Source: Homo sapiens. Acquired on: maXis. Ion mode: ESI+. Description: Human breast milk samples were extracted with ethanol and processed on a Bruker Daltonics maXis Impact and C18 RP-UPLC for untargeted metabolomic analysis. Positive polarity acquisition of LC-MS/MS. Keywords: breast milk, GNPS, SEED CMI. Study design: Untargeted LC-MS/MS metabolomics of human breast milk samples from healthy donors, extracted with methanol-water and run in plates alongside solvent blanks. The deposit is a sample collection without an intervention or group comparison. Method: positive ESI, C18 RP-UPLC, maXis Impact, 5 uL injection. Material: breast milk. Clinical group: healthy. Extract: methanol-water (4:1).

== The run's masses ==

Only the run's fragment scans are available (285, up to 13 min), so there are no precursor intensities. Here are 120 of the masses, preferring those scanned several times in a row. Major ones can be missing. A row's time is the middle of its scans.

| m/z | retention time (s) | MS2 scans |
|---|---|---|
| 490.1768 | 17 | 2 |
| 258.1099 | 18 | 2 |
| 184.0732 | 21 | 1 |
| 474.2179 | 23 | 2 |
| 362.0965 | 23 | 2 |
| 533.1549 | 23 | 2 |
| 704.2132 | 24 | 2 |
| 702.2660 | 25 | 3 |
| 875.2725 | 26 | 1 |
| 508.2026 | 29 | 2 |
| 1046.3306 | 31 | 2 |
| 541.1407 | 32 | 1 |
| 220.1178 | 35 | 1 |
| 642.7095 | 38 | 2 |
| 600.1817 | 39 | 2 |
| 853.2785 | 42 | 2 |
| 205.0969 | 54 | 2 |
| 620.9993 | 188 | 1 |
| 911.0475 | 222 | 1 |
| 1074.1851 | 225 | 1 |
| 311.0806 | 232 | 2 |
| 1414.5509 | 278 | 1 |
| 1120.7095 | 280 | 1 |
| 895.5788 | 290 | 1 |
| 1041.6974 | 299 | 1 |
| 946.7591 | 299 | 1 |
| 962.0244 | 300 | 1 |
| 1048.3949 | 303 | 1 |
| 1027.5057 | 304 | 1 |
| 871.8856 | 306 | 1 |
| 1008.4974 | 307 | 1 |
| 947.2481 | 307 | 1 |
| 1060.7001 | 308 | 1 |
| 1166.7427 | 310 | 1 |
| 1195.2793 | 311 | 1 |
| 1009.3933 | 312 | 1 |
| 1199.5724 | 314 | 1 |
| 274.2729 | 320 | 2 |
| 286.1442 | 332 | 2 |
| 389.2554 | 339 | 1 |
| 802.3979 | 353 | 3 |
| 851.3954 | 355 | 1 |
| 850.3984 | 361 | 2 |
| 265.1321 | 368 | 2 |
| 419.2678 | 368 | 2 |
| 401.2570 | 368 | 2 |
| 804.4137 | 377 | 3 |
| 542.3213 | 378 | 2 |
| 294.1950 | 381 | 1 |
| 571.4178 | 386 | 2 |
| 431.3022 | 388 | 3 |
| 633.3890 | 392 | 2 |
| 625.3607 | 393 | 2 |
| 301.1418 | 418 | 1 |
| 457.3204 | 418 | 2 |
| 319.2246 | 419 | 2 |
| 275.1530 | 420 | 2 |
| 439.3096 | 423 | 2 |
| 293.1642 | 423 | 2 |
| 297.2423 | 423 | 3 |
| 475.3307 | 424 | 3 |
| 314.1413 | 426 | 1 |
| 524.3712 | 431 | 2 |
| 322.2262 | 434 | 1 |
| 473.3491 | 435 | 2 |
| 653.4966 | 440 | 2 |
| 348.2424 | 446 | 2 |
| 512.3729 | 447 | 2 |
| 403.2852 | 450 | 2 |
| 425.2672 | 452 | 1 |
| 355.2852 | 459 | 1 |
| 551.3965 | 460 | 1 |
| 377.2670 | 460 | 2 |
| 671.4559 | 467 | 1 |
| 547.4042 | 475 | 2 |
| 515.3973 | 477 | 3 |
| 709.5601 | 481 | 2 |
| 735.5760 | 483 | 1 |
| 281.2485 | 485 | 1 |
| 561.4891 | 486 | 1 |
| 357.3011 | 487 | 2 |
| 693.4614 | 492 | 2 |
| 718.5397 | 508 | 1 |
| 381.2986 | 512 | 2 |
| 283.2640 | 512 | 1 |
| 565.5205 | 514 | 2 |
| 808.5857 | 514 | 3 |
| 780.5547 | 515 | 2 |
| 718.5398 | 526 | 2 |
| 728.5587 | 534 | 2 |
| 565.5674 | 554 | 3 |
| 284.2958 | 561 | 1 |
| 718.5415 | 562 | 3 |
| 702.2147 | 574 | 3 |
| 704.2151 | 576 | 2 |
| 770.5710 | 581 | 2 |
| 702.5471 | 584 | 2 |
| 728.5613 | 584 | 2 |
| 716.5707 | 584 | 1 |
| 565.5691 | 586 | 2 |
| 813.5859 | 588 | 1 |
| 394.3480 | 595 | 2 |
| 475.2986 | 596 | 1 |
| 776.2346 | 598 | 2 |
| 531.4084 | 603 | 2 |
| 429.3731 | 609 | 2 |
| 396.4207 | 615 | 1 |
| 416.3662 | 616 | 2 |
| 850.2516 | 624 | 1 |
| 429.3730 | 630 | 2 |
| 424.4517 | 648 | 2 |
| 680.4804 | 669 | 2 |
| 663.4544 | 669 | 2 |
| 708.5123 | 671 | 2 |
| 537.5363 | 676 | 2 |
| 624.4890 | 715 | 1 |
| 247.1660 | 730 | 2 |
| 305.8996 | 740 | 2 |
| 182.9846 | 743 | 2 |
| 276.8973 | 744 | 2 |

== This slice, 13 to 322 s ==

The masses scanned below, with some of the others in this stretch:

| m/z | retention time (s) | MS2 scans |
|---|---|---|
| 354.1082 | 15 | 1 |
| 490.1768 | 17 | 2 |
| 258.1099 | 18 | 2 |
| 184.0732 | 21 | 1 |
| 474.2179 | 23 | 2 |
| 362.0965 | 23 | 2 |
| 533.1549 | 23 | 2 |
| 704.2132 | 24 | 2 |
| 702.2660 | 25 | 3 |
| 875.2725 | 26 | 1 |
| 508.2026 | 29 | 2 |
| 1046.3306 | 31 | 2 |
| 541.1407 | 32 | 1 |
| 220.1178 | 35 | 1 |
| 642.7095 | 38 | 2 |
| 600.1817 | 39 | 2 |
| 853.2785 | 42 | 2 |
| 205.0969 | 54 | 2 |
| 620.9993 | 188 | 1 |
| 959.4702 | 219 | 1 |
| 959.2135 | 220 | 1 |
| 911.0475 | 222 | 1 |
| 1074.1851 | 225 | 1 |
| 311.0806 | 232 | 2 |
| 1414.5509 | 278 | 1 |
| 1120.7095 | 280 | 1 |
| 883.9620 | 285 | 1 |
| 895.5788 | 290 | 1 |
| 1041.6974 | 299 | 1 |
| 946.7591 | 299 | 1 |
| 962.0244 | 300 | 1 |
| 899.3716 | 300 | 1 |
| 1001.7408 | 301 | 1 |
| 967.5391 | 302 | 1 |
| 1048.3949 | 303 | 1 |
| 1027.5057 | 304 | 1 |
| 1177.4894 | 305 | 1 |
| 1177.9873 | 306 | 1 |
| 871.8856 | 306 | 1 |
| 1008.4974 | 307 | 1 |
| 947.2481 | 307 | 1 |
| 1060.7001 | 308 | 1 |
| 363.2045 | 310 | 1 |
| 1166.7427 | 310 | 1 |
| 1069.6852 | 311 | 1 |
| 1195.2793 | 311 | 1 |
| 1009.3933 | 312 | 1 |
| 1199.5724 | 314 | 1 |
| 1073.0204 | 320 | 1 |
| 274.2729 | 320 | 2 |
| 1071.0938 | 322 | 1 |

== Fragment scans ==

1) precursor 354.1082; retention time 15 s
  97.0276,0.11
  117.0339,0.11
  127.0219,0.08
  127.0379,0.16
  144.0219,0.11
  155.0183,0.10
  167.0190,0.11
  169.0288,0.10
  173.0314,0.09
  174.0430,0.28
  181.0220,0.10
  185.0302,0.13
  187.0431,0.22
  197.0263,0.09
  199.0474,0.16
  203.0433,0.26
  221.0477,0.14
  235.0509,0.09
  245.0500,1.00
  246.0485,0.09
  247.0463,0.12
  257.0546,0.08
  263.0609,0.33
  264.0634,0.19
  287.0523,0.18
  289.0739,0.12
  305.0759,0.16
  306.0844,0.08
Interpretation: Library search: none. Formula: undetermined. Losses from the precursor: C6H12O6 to 174.0430.

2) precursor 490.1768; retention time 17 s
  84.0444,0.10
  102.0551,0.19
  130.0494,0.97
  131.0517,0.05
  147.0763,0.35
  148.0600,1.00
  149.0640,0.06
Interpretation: Reads as magnesium adduct ion (MgC17H30N4O11+). Confidence 0.56.

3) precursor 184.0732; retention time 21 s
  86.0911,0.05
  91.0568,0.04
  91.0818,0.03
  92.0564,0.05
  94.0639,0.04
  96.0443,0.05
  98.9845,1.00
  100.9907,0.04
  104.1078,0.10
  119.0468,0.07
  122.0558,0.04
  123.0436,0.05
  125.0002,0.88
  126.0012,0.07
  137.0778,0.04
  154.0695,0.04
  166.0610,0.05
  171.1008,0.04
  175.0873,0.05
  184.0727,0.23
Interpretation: Ion formula C5H15NO4P+; adduct and structure open. A better scan would help confirm this. Confidence 0.97.
Peaks:
  96.0443 C5H6NO+
  98.9845 H4O4P+ loss of C5H11N
  104.1078 C5H14NO+ loss of HPO3
  125.0002 C2H6O4P+ loss of C3H9N
  184.0727 precursor

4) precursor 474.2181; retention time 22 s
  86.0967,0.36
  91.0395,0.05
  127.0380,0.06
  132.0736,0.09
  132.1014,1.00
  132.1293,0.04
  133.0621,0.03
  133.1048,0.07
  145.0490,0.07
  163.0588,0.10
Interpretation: Ion formula probably C18H36NO13+. This ion alone may not settle the call. Confidence 0.55.
Peaks:
  86.0967 C5H12N+
  91.0395 C3H7O3+
  127.0380 C6H7O3+
  132.1014 C6H14NO2+
  145.0490 C6H9O4+
  163.0588 C6H11O5+

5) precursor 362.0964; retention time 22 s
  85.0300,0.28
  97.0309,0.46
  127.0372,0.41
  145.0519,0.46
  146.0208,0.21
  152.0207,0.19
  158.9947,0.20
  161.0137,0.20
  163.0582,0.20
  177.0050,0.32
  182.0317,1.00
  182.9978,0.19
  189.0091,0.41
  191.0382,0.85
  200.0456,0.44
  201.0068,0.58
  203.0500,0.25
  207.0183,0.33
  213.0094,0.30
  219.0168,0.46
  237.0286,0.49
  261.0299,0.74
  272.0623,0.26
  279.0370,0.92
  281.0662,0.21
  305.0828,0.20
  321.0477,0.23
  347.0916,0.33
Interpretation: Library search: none. Formula: undetermined. Losses from the precursor: C6H10O5 to 200.0456, C6H12O6 to 182.0317.

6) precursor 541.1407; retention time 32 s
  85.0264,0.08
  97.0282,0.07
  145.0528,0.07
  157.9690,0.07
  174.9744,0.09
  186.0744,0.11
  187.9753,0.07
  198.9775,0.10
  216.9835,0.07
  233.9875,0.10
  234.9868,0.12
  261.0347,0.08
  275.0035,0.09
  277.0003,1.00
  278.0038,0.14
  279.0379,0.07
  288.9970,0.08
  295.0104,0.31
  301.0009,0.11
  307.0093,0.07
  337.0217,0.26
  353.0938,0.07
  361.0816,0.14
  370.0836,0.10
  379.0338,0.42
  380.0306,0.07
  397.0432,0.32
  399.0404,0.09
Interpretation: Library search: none. Ranked ion formulas (unconfirmed): C17H31N2NaO14P+, score 0.18.

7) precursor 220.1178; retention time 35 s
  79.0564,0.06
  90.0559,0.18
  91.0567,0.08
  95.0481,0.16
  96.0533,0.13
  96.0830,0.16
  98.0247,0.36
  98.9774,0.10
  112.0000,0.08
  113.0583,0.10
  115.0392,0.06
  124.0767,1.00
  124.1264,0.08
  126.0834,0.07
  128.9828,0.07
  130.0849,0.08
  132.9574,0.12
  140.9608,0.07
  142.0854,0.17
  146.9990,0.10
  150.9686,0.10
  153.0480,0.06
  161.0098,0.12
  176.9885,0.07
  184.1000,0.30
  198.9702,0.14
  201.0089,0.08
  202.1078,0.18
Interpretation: Ion C9H18NO5+, likely [M+H]+ of C9H17NO5; structure open. Confidence 0.82.
Peaks:
  90.0559 C3H8NO2+
  95.0481 C6H7O+
  98.0247 C4H4NO2+
  115.0392 C5H7O3+
  124.0767 C7H10NO+
  130.0849 C6H12NO2+ loss of C3H6O3
  142.0854 C7H12NO2+ loss of C2H6O3
  202.1078 C9H16NO4+ loss of H2O
Structure candidates for C9H17NO5 [M+H]+, most likely first:
  pantothenic acid, CC(C)(CO)C(O)C(=O)NCCC(=O)O: 38%
  not listed: 62%

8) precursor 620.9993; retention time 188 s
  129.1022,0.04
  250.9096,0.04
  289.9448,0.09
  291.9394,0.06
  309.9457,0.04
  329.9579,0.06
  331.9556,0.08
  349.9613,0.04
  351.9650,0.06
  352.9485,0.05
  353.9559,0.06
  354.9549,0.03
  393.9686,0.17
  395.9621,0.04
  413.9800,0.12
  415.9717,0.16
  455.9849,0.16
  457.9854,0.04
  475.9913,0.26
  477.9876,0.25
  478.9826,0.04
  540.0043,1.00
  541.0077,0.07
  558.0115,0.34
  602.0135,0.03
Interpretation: Reads as inorganic or metal-containing ion. Confidence 0.80.

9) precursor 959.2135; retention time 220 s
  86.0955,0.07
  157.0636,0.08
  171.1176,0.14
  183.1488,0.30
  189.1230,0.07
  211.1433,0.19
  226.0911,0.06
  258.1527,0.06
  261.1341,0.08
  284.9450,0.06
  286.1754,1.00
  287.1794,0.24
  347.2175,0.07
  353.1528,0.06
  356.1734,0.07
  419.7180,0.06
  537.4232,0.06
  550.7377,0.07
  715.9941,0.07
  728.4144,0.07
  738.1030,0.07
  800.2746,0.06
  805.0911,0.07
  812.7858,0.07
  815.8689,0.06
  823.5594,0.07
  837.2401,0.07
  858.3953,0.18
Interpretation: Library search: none. Formula: undetermined. Small ions: 171.1176 C13H15+, 86.0955 C5H12N+.

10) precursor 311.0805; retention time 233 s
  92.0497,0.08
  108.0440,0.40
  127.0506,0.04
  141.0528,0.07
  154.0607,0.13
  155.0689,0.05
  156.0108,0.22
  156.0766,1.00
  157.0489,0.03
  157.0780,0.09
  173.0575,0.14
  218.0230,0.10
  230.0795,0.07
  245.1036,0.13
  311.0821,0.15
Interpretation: [M+H]+ of C12H14N4O4S, probably Sulfadimethoxine, COc1cc(NS(=O)(=O)c2ccc(N)cc2)nc(OC)n1. Confidence 0.78. Likely class: Benzene and substituted derivatives.
Peaks:
  92.0497 C6H6N+
  108.0440 C6H6NO+
  154.0607 C6H8N3O2+
  156.0108 C6H6NO2S+
  156.0766 C6H10N3O2+
  218.0230 C6H8N3O4S+ loss of C6H7N
  245.1036 C12H13N4O2+ loss of H2O2S
  311.0821 precursor
Structure candidates for C12H14N4O4S [M+H]+, most likely first:
  Sulfadimethoxine, COc1cc(NS(=O)(=O)c2ccc(N)cc2)nc(OC)n1: 78%
  sulphamoprine, COc1cc(OC)nc(NS(=O)(=O)c2ccc(N)cc2)n1: 9%
  Sulfadoxine, COc1ncnc(NS(=O)(=O)c2ccc(N)cc2)c1OC: 5%
  not listed: 8%

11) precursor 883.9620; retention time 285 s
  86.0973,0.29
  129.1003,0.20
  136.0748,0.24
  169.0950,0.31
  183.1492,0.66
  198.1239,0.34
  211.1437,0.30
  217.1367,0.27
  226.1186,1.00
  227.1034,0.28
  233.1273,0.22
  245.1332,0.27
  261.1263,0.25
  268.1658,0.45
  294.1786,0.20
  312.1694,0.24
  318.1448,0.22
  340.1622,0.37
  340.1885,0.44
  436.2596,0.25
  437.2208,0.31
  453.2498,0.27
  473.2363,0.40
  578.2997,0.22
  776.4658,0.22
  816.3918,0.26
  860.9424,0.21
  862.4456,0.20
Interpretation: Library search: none. Formula: undetermined. Small ions: 86.0973 C5H12N+.

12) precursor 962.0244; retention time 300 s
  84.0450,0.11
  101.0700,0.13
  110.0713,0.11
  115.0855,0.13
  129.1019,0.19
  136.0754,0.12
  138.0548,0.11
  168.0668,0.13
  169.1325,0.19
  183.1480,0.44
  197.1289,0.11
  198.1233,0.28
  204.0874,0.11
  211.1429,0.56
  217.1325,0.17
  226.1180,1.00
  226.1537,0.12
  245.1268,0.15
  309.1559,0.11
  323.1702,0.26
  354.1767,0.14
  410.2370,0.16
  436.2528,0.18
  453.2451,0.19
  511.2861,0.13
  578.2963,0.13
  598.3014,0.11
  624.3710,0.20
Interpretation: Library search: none. Formula: undetermined. Small ions: 115.0855 C5H11N2O+, 101.0700 C4H9N2O+, 84.0450 C4H6NO+.

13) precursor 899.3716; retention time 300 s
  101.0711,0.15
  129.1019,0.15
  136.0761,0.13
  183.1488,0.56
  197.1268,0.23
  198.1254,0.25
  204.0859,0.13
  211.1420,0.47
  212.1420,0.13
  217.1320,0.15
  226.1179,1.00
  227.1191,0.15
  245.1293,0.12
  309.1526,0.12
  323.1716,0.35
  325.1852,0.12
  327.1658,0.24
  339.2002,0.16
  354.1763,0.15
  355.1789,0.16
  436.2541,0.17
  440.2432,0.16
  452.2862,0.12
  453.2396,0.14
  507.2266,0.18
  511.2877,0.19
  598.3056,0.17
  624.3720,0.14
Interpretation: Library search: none. Formula: undetermined. Small ions: 101.0711 C4H9N2O+.

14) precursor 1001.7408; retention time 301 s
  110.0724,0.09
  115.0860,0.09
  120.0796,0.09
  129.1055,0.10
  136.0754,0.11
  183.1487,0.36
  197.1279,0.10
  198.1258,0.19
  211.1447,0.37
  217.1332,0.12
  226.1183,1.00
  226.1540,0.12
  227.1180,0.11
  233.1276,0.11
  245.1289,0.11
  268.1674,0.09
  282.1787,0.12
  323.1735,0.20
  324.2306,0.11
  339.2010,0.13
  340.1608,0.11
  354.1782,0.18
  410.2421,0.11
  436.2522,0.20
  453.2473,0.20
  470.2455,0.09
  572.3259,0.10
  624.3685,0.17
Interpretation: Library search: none. Formula: undetermined. Small ions: 115.0860 C5H11N2O+.

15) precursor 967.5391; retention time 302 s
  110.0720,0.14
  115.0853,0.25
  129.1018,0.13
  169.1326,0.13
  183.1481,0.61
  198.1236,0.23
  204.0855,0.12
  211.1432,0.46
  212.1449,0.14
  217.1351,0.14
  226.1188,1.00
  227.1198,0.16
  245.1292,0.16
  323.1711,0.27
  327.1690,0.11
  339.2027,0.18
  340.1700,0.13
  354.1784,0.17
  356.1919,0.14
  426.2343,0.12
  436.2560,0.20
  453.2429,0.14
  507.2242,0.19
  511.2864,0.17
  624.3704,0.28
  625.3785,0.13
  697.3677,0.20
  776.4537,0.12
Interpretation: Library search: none. Formula: undetermined. Small ions: 115.0853 C5H11N2O+.

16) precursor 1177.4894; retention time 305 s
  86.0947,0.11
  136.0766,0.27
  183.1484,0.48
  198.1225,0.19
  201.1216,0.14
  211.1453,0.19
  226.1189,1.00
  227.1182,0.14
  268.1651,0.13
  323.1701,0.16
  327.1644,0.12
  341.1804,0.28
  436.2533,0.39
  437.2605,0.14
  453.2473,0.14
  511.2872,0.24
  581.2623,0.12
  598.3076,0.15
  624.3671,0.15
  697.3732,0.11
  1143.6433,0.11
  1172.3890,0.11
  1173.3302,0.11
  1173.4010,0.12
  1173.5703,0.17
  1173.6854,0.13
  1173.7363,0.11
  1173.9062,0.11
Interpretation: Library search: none. Formula: undetermined. Small ions: 136.0766 C8H10NO+.

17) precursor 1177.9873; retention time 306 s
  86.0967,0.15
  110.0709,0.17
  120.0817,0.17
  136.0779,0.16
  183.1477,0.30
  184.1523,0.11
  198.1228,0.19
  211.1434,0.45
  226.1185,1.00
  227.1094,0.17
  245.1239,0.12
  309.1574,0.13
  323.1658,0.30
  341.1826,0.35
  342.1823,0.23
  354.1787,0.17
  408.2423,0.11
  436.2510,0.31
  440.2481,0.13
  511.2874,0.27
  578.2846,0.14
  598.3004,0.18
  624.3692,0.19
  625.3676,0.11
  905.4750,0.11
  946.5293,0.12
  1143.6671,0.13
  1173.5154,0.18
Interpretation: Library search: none. Formula: undetermined. Small ions: 120.0817 C8H10N+, 86.0967 C5H12N+.

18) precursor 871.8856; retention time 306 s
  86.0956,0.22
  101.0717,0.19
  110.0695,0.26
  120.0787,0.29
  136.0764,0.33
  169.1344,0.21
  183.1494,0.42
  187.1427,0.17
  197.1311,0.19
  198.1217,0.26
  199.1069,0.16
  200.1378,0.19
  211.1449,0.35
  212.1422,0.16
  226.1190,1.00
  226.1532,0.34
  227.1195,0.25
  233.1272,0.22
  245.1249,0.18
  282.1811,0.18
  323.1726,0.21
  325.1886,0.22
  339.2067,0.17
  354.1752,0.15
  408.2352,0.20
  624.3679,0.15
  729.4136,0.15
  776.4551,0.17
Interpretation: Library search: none. Formula: undetermined. Small ions: 101.0717 C4H9N2O+, 86.0956 C5H12N+.

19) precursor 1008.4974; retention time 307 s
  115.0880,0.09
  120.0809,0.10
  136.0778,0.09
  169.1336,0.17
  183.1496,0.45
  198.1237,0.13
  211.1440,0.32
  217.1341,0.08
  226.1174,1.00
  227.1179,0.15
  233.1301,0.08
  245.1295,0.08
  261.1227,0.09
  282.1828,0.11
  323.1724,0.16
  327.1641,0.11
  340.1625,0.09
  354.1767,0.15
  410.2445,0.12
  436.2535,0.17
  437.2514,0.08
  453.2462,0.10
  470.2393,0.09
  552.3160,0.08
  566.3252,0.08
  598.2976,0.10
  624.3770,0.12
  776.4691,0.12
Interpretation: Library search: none. Formula: undetermined. Small ions: 120.0809 C8H10N+, 115.0880 C5H11N2O+.

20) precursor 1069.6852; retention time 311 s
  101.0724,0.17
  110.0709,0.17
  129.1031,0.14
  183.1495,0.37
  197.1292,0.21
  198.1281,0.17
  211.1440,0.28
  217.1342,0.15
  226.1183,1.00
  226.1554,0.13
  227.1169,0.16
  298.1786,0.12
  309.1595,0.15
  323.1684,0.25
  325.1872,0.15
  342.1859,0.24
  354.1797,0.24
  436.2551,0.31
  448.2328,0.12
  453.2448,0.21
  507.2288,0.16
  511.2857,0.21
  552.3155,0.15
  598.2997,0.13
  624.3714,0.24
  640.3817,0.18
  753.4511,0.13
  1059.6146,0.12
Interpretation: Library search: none. Formula: undetermined. Small ions: 129.1031 C6H13N2O+.

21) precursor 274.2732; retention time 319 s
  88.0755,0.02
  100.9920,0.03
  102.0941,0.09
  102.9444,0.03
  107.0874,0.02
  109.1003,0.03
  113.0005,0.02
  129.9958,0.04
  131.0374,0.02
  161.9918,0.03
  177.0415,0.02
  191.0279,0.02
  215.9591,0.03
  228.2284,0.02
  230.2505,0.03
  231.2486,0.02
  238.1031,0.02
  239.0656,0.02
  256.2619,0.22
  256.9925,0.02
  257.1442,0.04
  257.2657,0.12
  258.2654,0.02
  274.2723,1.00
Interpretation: Ion formula C16H36NO2+; adduct and structure open. A better scan would help confirm this.

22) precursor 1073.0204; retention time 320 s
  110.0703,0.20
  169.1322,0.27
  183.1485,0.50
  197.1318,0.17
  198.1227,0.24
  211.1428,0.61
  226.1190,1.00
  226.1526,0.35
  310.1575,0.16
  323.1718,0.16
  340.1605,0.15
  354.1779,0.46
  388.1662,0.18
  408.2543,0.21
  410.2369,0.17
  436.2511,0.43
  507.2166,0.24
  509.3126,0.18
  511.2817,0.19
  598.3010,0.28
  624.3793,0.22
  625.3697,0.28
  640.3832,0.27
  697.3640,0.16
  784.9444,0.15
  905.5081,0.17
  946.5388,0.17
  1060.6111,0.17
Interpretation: Ion formula probably C69H134NO6+.

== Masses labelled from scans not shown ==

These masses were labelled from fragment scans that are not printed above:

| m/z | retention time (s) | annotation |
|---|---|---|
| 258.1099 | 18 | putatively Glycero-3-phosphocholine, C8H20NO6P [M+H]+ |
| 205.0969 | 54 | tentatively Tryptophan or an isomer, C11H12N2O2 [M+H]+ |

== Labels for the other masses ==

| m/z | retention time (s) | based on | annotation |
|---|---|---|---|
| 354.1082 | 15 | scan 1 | no label |
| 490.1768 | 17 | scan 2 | probably a magnesium adduct ion |
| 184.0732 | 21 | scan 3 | probably C5H15NO4P+ |
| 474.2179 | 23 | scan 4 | tentatively C18H36NO13+ |
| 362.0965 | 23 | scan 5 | no label |
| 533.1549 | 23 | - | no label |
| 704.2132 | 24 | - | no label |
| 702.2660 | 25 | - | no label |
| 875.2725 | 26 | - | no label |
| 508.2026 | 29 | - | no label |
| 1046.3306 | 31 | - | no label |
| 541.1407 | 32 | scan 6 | no label |
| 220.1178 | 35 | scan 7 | probably C9H17NO5 [M+H]+ |
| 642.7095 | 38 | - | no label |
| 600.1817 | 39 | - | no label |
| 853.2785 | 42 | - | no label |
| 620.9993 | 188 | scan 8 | probably an inorganic or metal-containing ion |
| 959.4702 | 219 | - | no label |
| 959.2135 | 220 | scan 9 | no label |
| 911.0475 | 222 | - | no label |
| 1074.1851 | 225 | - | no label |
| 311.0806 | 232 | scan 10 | likely Sulfadimethoxine, C12H14N4O4S [M+H]+, often an added standard |
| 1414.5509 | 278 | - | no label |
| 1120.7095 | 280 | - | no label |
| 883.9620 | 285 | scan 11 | no label |
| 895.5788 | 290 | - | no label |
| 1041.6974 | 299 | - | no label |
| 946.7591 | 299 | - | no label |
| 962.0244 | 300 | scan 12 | no label |
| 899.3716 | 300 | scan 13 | no label |
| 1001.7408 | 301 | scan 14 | no label |
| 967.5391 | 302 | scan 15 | no label |
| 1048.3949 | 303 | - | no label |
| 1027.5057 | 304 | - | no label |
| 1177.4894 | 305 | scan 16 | no label |
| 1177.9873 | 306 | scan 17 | no label |
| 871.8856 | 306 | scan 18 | no label |
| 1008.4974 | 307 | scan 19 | no label |
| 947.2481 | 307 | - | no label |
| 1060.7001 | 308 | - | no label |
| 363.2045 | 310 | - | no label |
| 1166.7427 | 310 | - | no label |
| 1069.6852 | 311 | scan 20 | no label |
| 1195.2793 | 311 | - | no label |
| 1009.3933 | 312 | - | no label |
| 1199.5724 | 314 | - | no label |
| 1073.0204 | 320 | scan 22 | tentatively C69H134NO6+ |
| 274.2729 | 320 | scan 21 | probably C16H36NO2+ |
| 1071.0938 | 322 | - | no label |